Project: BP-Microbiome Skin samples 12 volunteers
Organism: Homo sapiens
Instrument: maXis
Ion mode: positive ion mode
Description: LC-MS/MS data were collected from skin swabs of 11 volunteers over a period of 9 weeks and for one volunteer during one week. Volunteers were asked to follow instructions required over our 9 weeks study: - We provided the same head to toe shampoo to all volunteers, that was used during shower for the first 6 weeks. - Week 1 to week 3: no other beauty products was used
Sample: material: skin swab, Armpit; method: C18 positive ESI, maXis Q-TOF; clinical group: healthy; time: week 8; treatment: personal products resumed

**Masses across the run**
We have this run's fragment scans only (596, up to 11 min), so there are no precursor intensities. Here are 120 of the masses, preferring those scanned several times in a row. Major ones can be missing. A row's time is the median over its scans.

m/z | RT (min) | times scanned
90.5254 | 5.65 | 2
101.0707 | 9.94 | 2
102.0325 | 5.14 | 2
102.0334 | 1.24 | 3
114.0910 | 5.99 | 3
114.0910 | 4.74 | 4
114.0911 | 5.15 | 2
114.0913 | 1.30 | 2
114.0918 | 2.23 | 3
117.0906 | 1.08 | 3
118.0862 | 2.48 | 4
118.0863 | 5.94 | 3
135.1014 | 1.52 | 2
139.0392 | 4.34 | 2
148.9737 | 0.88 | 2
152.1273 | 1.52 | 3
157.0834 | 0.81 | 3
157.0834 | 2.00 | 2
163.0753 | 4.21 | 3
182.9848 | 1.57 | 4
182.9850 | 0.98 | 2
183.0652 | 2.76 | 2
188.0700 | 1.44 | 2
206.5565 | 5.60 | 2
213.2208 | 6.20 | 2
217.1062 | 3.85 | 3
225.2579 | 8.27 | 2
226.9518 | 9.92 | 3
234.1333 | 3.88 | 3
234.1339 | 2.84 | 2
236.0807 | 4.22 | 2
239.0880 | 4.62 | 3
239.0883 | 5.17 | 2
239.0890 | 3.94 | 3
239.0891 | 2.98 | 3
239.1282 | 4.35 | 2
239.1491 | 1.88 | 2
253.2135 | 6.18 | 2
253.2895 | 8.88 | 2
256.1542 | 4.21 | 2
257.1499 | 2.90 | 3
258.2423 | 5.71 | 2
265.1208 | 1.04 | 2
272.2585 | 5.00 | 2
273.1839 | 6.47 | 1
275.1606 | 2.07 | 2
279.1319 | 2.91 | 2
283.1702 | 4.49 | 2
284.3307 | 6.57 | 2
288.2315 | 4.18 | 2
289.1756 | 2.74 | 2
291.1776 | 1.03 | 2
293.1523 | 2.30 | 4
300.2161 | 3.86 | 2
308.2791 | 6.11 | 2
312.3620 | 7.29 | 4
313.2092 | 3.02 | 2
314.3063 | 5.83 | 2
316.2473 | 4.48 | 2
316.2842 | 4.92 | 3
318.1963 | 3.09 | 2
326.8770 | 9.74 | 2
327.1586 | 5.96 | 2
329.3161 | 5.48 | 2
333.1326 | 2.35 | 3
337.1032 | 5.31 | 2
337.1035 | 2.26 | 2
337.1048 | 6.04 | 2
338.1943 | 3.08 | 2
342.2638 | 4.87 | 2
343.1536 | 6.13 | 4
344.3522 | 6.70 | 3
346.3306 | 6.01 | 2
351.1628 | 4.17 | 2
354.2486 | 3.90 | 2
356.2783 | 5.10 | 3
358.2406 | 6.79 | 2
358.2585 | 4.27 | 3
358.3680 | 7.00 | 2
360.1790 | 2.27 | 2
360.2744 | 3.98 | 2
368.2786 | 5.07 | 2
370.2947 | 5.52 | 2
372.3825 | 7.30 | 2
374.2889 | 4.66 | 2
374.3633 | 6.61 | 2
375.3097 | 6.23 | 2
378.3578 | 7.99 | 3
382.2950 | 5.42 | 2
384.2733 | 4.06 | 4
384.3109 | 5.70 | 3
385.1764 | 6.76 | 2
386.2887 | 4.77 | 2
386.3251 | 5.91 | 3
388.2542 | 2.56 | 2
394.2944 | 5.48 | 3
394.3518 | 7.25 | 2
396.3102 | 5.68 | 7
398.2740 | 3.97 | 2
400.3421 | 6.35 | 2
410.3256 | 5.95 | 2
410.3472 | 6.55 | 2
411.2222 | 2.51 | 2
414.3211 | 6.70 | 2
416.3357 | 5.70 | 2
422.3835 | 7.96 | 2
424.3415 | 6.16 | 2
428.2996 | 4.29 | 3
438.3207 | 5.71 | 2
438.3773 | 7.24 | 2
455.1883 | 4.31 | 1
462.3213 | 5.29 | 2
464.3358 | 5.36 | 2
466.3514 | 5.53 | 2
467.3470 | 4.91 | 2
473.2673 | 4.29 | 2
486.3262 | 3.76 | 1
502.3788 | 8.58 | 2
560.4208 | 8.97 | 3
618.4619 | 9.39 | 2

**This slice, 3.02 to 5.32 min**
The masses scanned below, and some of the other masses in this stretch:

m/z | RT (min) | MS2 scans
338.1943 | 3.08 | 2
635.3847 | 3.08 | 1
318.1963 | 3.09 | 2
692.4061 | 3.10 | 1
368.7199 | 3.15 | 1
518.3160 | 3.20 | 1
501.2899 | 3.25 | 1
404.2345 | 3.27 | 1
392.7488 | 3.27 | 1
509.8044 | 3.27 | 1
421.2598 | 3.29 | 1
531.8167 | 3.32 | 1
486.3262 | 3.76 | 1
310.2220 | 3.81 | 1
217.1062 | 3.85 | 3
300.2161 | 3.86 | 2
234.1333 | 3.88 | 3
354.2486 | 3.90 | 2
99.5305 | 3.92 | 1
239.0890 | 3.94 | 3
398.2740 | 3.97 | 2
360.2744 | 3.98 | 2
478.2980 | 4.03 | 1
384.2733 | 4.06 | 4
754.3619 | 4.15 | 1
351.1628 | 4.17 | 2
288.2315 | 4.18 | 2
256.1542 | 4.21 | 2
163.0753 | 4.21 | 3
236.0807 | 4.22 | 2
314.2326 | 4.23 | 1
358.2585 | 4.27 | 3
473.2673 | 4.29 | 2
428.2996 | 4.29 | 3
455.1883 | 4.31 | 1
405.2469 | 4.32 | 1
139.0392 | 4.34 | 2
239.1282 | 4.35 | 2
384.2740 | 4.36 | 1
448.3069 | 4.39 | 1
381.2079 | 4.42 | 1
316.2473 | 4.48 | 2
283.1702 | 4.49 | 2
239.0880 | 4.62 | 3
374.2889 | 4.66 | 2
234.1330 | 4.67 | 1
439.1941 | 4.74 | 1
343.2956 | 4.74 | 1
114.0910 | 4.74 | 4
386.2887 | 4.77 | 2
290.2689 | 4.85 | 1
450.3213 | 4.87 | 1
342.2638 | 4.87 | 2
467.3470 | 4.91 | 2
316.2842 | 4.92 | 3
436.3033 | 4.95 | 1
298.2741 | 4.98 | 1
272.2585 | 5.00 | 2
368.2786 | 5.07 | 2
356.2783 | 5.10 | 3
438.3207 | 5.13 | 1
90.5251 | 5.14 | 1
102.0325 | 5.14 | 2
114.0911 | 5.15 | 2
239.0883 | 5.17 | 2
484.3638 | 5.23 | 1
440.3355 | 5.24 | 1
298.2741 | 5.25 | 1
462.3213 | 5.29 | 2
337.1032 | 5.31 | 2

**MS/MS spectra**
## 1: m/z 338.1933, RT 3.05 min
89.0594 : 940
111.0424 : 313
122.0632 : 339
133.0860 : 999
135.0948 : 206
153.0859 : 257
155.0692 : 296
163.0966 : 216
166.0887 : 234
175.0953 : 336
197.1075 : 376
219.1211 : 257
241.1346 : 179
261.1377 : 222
By mass alone: 89.0594 C4H9O2+.

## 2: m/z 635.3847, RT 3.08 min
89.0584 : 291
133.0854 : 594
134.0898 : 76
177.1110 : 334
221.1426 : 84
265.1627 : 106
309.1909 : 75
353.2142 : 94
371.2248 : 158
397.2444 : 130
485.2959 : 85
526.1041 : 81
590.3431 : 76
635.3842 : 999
Likely HO-PEG14-OH, OCCOCCOCCOCCOCCOCCOCCOCCOCCOCCOCCOCCOCCOCCO (C28H58O15, [M+H]+).
Peaks:
  89.0584: C4H9O2+ (piece *CCOCCO)
  133.0854: C6H13O3+ (piece *CCOCCOCCO)
  177.1110: C8H17O4+ (piece *CCOCCOCCOCCO)
  265.1627: C12H25O6+ (piece *CCOCCOCCOCCOCCOCCO)
  309.1909: C14H29O7+ (piece *CCOCCOCCOCCOCCOCCOCCO)
  353.2142: C16H33O8+ (piece *CCOCCOCCOCCOCCOCCOCCOCCO)
  371.2248: C16H35O9+ (piece *OCCOCCOCCOCCOCCOCCOCCOCCO)
  397.2444: C18H37O9+ (piece *CCOCCOCCOCCOCCOCCOCCOCCOCCO)
  485.2959: C22H45O11+ (piece *CCOCCOCCOCCOCCOCCOCCOCCOCCOCCOCCO)
  635.3842: C28H59O15+ precursor
Ranked candidates for C28H58O15 [M+H]+:
  HO-PEG14-OH, OCCOCCOCCOCCOCCOCCOCCOCCOCCOCCOCCOCCOCCOCCO: 0.83
  not listed: 0.17

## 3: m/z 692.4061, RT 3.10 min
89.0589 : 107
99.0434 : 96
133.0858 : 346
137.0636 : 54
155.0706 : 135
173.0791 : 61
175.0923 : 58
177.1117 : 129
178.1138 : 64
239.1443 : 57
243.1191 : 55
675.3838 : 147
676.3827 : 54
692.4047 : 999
Ion C30H62NO16+, likely [M+NH4]+ of C30H58O16; structure open.
Peaks:
  89.0589: C4H9O2+
  99.0434: C5H7O2+
  133.0858: C6H13O3+
  155.0706: C8H11O3+
  173.0791: C8H13O4+
  177.1117: C8H17O4+
  239.1443: C17H19O+
  675.3838: C30H59O16+ (loss of NH3)
  692.4047: C30H62NO16+ precursor
Ranked candidates for C30H58O16 [M+NH4]+:
  OCCOCCOCCOCCOCCOCCOC1COC2C(OCCOCCOCCOCCOCCOCCO)COC12 (in silico): 0.08
  O=C(O)CCCCC(=O)OCCOCCOCCOCCOCCOCCOCCOCCOCCOCCOCCOCCO: 0.04
  O=C(CCCCC(=O)OCCOCCOCCOCCOCCOCCO)OCCOCCOCCOCCOCCOCCO (in silico): 0.03
  not listed: 0.85

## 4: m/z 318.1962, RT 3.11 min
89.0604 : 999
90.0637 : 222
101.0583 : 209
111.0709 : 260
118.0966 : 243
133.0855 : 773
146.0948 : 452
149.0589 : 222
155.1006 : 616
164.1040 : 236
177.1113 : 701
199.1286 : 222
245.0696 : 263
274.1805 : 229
By mass alone: 118.0966 C4H12N3O+, 89.0604 C4H9O2+.

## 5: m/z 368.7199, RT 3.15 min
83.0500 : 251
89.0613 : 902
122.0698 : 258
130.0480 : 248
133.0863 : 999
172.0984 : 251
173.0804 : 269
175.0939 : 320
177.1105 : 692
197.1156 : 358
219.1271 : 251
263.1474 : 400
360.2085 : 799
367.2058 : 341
By mass alone: 83.0500 C5H7O+.

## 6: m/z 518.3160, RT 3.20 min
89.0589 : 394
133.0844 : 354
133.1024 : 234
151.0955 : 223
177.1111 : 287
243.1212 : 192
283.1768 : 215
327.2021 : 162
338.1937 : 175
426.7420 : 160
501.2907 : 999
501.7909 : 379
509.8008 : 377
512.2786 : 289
Precursor loses NH3 to 501.2907. By mass alone: 89.0589 C4H9O2+.

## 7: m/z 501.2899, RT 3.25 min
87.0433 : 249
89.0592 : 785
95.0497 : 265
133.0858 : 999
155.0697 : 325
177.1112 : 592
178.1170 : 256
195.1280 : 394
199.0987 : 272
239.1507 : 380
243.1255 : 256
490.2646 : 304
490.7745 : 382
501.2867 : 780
By mass alone: 89.0592 C4H9O2+, 87.0433 C4H7O2+.

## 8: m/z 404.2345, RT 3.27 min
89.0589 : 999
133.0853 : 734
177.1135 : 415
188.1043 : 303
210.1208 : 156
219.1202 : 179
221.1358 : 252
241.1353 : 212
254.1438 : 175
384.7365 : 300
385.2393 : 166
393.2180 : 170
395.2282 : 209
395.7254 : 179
By mass alone: 89.0589 C4H9O2+.

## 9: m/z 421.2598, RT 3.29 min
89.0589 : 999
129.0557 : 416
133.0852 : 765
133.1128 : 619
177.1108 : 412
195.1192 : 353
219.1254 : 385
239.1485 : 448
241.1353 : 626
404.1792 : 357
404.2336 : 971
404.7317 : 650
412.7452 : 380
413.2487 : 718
Tentative composition C25H33N4O2+.

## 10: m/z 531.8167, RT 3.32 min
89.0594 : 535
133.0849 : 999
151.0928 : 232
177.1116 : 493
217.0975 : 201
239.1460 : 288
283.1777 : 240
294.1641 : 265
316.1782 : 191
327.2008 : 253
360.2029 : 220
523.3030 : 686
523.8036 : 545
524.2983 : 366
By mass alone: 89.0594 C4H9O2+.

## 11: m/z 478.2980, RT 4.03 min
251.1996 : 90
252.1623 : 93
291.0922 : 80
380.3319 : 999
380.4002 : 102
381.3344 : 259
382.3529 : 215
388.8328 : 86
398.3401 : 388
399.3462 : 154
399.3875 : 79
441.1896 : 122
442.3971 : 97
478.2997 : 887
Candidate ion formulas, none certain: C27H44NO4S+ 0.12. Precursor loses SO3 to 398.3401.

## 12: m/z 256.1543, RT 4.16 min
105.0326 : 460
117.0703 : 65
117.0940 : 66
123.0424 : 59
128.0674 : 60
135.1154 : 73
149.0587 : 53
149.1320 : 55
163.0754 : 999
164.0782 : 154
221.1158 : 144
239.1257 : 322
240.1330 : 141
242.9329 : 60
Ion C13H22NO4+, likely [M+NH4]+ of C13H18O4; structure open.
Peaks:
  105.0326: C7H5O+
  117.0703: C9H9+
  135.1154: C10H15+
  149.1320: C11H17+
  163.0754: C10H11O2+
  221.1158: C13H17O3+ (loss of H2O + NH3)
  239.1257: C13H19O4+ (loss of NH3)

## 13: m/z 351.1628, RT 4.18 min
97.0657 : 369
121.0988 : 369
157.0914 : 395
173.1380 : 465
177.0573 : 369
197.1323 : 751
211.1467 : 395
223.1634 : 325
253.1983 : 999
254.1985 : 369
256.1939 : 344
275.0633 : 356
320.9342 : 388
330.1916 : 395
Tentative composition C19H27O4S+. This scan alone may not settle the call. Much of the strong signal is not assigned to this ion.

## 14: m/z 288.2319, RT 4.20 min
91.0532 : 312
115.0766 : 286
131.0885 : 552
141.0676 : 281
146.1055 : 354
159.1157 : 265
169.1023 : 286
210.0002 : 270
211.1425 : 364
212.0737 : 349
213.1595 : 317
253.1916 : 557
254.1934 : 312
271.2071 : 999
Tentative composition C19H30NO+. Much of the strong signal is not assigned to this ion.

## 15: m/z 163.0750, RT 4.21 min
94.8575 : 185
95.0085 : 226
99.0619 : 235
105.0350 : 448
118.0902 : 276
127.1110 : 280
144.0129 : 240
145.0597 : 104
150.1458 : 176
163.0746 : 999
Ion C10H11O2+, likely [M+H]+ of C10H10O2; structure open. Much of the strong signal is not assigned to this ion.

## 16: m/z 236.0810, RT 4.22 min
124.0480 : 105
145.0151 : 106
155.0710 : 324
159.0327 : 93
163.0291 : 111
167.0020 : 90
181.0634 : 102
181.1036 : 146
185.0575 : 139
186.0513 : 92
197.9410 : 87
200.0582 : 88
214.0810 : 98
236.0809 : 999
Precursor loses 2 H2O to 200.0582.

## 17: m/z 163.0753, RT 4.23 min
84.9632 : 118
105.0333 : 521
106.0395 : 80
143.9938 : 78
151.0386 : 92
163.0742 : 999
Ion C10H11O2+, likely [M+H]+ of C10H10O2; structure open.
Peaks:
  105.0333: C7H5O+ (loss of C3H6O)
  163.0742: C10H11O2+ precursor
Ranked candidates for C10H10O2 [M+H]+:
  Benzoylacetone, CC(=O)CC(=O)c1ccccc1: 0.38
  1-(7-methoxycyclohepta-1,3,4,6-tetraen-1-yl)ethanone, COC1=CC=C=CC=C1C(C)=O: 0.16
  Allyl benzoate, C=CCOC(=O)c1ccccc1: 0.09
  not listed: 0.37

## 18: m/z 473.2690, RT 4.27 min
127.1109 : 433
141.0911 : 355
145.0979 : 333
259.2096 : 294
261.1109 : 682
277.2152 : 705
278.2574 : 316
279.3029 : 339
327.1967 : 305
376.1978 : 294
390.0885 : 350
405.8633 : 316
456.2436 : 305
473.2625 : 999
Precursor loses NH3 to 456.2436.

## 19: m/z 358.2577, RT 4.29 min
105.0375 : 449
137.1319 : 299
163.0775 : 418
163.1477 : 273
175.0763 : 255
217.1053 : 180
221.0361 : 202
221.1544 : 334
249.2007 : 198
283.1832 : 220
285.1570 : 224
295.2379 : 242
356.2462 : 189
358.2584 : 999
Tentative composition C19H36NO5+. This spectrum alone may not be enough to confirm it.

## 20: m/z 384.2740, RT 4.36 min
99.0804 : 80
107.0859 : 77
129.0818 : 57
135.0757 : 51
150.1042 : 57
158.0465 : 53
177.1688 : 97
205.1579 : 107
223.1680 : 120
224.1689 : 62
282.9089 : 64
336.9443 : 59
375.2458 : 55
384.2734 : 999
Tentative composition C21H38NO5+.

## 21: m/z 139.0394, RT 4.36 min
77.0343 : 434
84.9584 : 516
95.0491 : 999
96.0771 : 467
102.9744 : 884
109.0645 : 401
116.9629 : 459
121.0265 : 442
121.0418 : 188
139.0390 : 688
Ion formula C7H7O3+; adduct and structure open. This scan alone may not settle the call. Much of the strong signal is not assigned to this ion.

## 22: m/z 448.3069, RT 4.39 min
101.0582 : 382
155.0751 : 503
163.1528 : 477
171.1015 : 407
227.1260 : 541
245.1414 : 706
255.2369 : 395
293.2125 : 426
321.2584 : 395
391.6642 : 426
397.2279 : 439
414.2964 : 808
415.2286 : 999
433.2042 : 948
Tentative composition C26H42NO5+. This ion alone may not settle the call. Much of the strong signal is not assigned to this ion.

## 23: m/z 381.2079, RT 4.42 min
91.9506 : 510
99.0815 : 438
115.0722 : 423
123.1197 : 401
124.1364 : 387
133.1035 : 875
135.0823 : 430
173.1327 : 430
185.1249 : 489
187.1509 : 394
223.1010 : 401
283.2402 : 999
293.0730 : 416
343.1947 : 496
By mass alone: 173.1327 C13H17+, 99.0815 C6H11O+.

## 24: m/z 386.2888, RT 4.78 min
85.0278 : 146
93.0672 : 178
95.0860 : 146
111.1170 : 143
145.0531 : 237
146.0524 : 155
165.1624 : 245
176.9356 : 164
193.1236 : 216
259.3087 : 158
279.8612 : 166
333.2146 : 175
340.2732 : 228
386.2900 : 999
acylcarnitine; CAR 14:1;O; C21H39NO5; [M+H]+.
Peaks:
  85.0278: C4H5O2+
  95.0860: C7H11+
  111.1170: C8H15+
  165.1624: C12H21+
  193.1236: C12H17O2+
  386.2900: C21H40NO5+ precursor

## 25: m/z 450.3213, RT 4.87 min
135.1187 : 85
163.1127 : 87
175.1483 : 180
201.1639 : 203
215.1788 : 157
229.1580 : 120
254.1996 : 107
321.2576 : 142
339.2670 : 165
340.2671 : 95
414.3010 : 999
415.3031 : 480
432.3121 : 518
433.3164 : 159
[M+H]+ of C26H43NO5: Glycoursodeoxycholic acid, CC(CCC(=O)NCC(=O)O)C1CCC2C3C(O)CC4CC(O)CCC4(C)C3CCC12C, or an isomer much like it.
Peaks:
  163.1127: C11H15O+
  175.1483: C13H19+
  201.1639: C15H21+
  215.1788: C16H23+
  229.1580: C16H21O+
  321.2576: C24H33+
  339.2670: C24H35O+
  414.3010: C26H40NO3+ (loss of 2 H2O)
  432.3121: C26H42NO4+ (loss of H2O)

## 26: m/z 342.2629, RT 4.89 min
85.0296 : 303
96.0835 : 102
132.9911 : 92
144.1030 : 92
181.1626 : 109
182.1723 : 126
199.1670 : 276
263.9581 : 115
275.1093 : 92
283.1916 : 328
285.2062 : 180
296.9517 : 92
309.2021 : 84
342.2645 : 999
CAR 12:1, C19H35NO4, [M+H]+; acylcarnitine by its class-specific fragments.
Peaks:
  85.0296: C4H5O2+
  144.1030: C7H14NO2+
  283.1916: C16H27O4+ (loss of C3H9N)
  285.2062: C16H29O4+ (loss of C3H7N)
  342.2645: C19H36NO4+ precursor

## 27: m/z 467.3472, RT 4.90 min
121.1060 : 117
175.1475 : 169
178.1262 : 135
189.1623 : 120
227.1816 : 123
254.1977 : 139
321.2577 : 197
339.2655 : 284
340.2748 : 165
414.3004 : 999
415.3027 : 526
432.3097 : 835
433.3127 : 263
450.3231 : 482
Appears at about the same time as scan 25, and together they fit one molecule, C26H43NO5, as [M+H]+ there and [M+NH4]+ here. So this ion is probably C26H47N2O5+.
Peaks:
  175.1475: C13H19+
  189.1623: C14H21+
  321.2577: C24H33+
  414.3004: C26H40NO3+ (loss of 2 H2O + NH3)
  432.3097: C26H42NO4+ (loss of H2O + NH3)
  450.3231: C26H44NO5+ (loss of NH3)
Ranked candidates for C26H43NO5 [M+NH4]+:
  glycodeoxycholic acid, CC(CCC(=O)NCC(=O)O)C1CCC2C3CCC4CC(O)CCC4(C)C3CC(O)C12C: 0.27
  Glycoursodeoxycholic acid, CC(CCC(=O)NCC(=O)O)C1CCC2C3C(O)CC4CC(O)CCC4(C)C3CCC12C: 0.08
  Glycohyodeoxycholic acid, CC(CCC(=O)NCC(=O)O)C1CCC2C3CC(O)C4CC(O)CCC4(C)C3CCC12C: 0.08
  not listed: 0.57

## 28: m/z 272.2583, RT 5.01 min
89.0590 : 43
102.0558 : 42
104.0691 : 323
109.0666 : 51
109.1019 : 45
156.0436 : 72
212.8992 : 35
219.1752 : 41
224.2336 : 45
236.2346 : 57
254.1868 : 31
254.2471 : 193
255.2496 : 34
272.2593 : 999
Ion formula C16H34NO2+; adduct and structure open.
Peaks:
  102.0558: C4H8NO2+
  104.0691: C4H10NO2+
  109.1019: C8H13+
  254.2471: C16H32NO+ (loss of H2O)
  272.2593: C16H34NO2+ precursor
Ranked candidates:
  2-(Dodecyldimethylammonio)acetate, CCCCCCCCCCCC[N+](C)(C)CC(=O)[O-] as [M+H]+: 0.32
  Dodecyl methacrylate, C=C(C)C(=O)OCCCCCCCCCCCC as [M+NH4]+: 0.05
  not listed: 0.63

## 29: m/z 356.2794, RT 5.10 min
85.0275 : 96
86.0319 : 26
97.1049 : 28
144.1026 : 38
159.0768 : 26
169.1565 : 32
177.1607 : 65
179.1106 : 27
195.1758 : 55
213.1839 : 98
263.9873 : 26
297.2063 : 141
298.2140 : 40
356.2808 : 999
Level 3: CAR 13:1 | C20H37NO4 | [M+H]+.
Peaks:
  85.0275: C4H5O2+
  144.1026: C7H14NO2+
  195.1758: C13H23O+
  213.1839: C13H25O2+
  297.2063: C17H29O4+ (loss of C3H9N)
  356.2808: C20H38NO4+ precursor

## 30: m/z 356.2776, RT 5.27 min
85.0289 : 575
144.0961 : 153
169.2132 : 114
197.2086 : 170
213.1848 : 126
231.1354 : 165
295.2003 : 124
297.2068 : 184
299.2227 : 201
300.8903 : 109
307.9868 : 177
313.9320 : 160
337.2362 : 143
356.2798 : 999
Tentative composition C20H38NO4+. This scan alone may not settle the call.

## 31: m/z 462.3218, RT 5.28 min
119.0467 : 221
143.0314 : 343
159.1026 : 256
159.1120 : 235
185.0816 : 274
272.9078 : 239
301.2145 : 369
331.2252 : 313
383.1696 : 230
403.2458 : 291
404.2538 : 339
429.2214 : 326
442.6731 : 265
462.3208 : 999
Precursor loses C3H9N to 403.2458.

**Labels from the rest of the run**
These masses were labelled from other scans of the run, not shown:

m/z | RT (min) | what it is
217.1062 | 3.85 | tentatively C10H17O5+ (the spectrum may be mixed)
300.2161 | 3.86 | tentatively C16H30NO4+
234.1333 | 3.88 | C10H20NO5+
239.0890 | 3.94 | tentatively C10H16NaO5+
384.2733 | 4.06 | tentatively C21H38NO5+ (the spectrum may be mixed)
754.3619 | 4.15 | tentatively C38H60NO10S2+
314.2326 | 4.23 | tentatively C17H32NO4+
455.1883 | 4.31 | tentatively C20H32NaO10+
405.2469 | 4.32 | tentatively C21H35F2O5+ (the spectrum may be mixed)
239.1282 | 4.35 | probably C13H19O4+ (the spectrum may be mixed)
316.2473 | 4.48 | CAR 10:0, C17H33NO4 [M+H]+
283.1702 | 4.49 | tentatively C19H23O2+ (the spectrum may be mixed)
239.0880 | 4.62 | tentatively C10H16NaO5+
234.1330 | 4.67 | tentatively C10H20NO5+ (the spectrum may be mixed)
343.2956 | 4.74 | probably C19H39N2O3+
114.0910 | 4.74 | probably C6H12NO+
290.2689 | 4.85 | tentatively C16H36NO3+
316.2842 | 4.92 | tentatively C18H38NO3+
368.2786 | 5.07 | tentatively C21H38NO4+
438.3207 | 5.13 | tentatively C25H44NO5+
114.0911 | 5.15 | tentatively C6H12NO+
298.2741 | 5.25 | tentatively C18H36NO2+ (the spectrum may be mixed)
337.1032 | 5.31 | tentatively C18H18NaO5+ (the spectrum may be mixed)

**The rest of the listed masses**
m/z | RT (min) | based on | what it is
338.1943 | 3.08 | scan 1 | unlabelled
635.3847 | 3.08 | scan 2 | likely HO-PEG14-OH, C28H58O15 [M+H]+, usually a lab contaminant
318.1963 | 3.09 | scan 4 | unlabelled
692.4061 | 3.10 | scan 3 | probably C30H58O16 [M+NH4]+
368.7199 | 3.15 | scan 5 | unlabelled
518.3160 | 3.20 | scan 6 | unlabelled
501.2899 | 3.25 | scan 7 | unlabelled
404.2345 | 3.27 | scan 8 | unlabelled
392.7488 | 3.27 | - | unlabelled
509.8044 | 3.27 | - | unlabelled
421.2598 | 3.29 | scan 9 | tentatively C25H33N4O2+
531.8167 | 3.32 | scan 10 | unlabelled
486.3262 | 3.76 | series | likely an ethoxylated polymer, in a series 44.026 Da apart in neutral mass
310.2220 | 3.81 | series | likely an ethoxylated polymer, in a series 44.026 Da apart in neutral mass
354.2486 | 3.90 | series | likely an ethoxylated polymer, in a series 44.026 Da apart in neutral mass
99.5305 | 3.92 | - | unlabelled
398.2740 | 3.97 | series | likely an ethoxylated polymer, in a series 44.026 Da apart in neutral mass
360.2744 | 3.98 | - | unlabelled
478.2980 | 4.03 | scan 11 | unlabelled
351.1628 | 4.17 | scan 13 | tentatively C19H27O4S+ (the spectrum may be mixed)
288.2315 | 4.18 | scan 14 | tentatively C19H30NO+ (the spectrum may be mixed)
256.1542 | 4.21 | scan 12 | probably C13H18O4 [M+NH4]+
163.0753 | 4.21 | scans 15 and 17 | probably C10H10O2 [M+H]+ (the spectrum may be mixed)
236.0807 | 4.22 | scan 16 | unlabelled
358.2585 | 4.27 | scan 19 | tentatively C19H36NO5+
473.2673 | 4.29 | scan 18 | unlabelled
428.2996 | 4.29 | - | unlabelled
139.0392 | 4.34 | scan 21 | probably C7H7O3+ (the spectrum may be mixed)
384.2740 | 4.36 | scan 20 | tentatively C21H38NO5+
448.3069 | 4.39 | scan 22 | tentatively C26H42NO5+ (the spectrum may be mixed)
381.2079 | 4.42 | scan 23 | unlabelled
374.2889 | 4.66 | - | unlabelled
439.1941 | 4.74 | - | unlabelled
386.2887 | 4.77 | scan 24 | CAR 14:1;O, C21H39NO5 [M+H]+
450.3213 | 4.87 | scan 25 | Glycoursodeoxycholic acid or an isomer, C26H43NO5 [M+H]+
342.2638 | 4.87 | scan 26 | CAR 12:1, C19H35NO4 [M+H]+
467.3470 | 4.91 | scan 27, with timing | probably [M+NH4]+ of the molecule that gives 450.3213 (Glycoursodeoxycholic acid or an isomer)
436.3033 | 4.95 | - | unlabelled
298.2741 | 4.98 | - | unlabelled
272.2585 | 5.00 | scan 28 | C16H34NO2+
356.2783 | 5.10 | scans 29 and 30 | CAR 13:1, C20H37NO4 [M+H]+
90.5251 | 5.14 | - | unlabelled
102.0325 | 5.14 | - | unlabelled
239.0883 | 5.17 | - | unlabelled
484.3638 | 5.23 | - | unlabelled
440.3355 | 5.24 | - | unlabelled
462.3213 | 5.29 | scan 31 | unlabelled

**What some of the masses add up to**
- At 4.87 min, 2 masses probably come from one molecule, Glycoursodeoxycholic acid or an isomer (C26H43NO5): 450.3213 [M+H]+ and 467.3470 [M+NH4]+.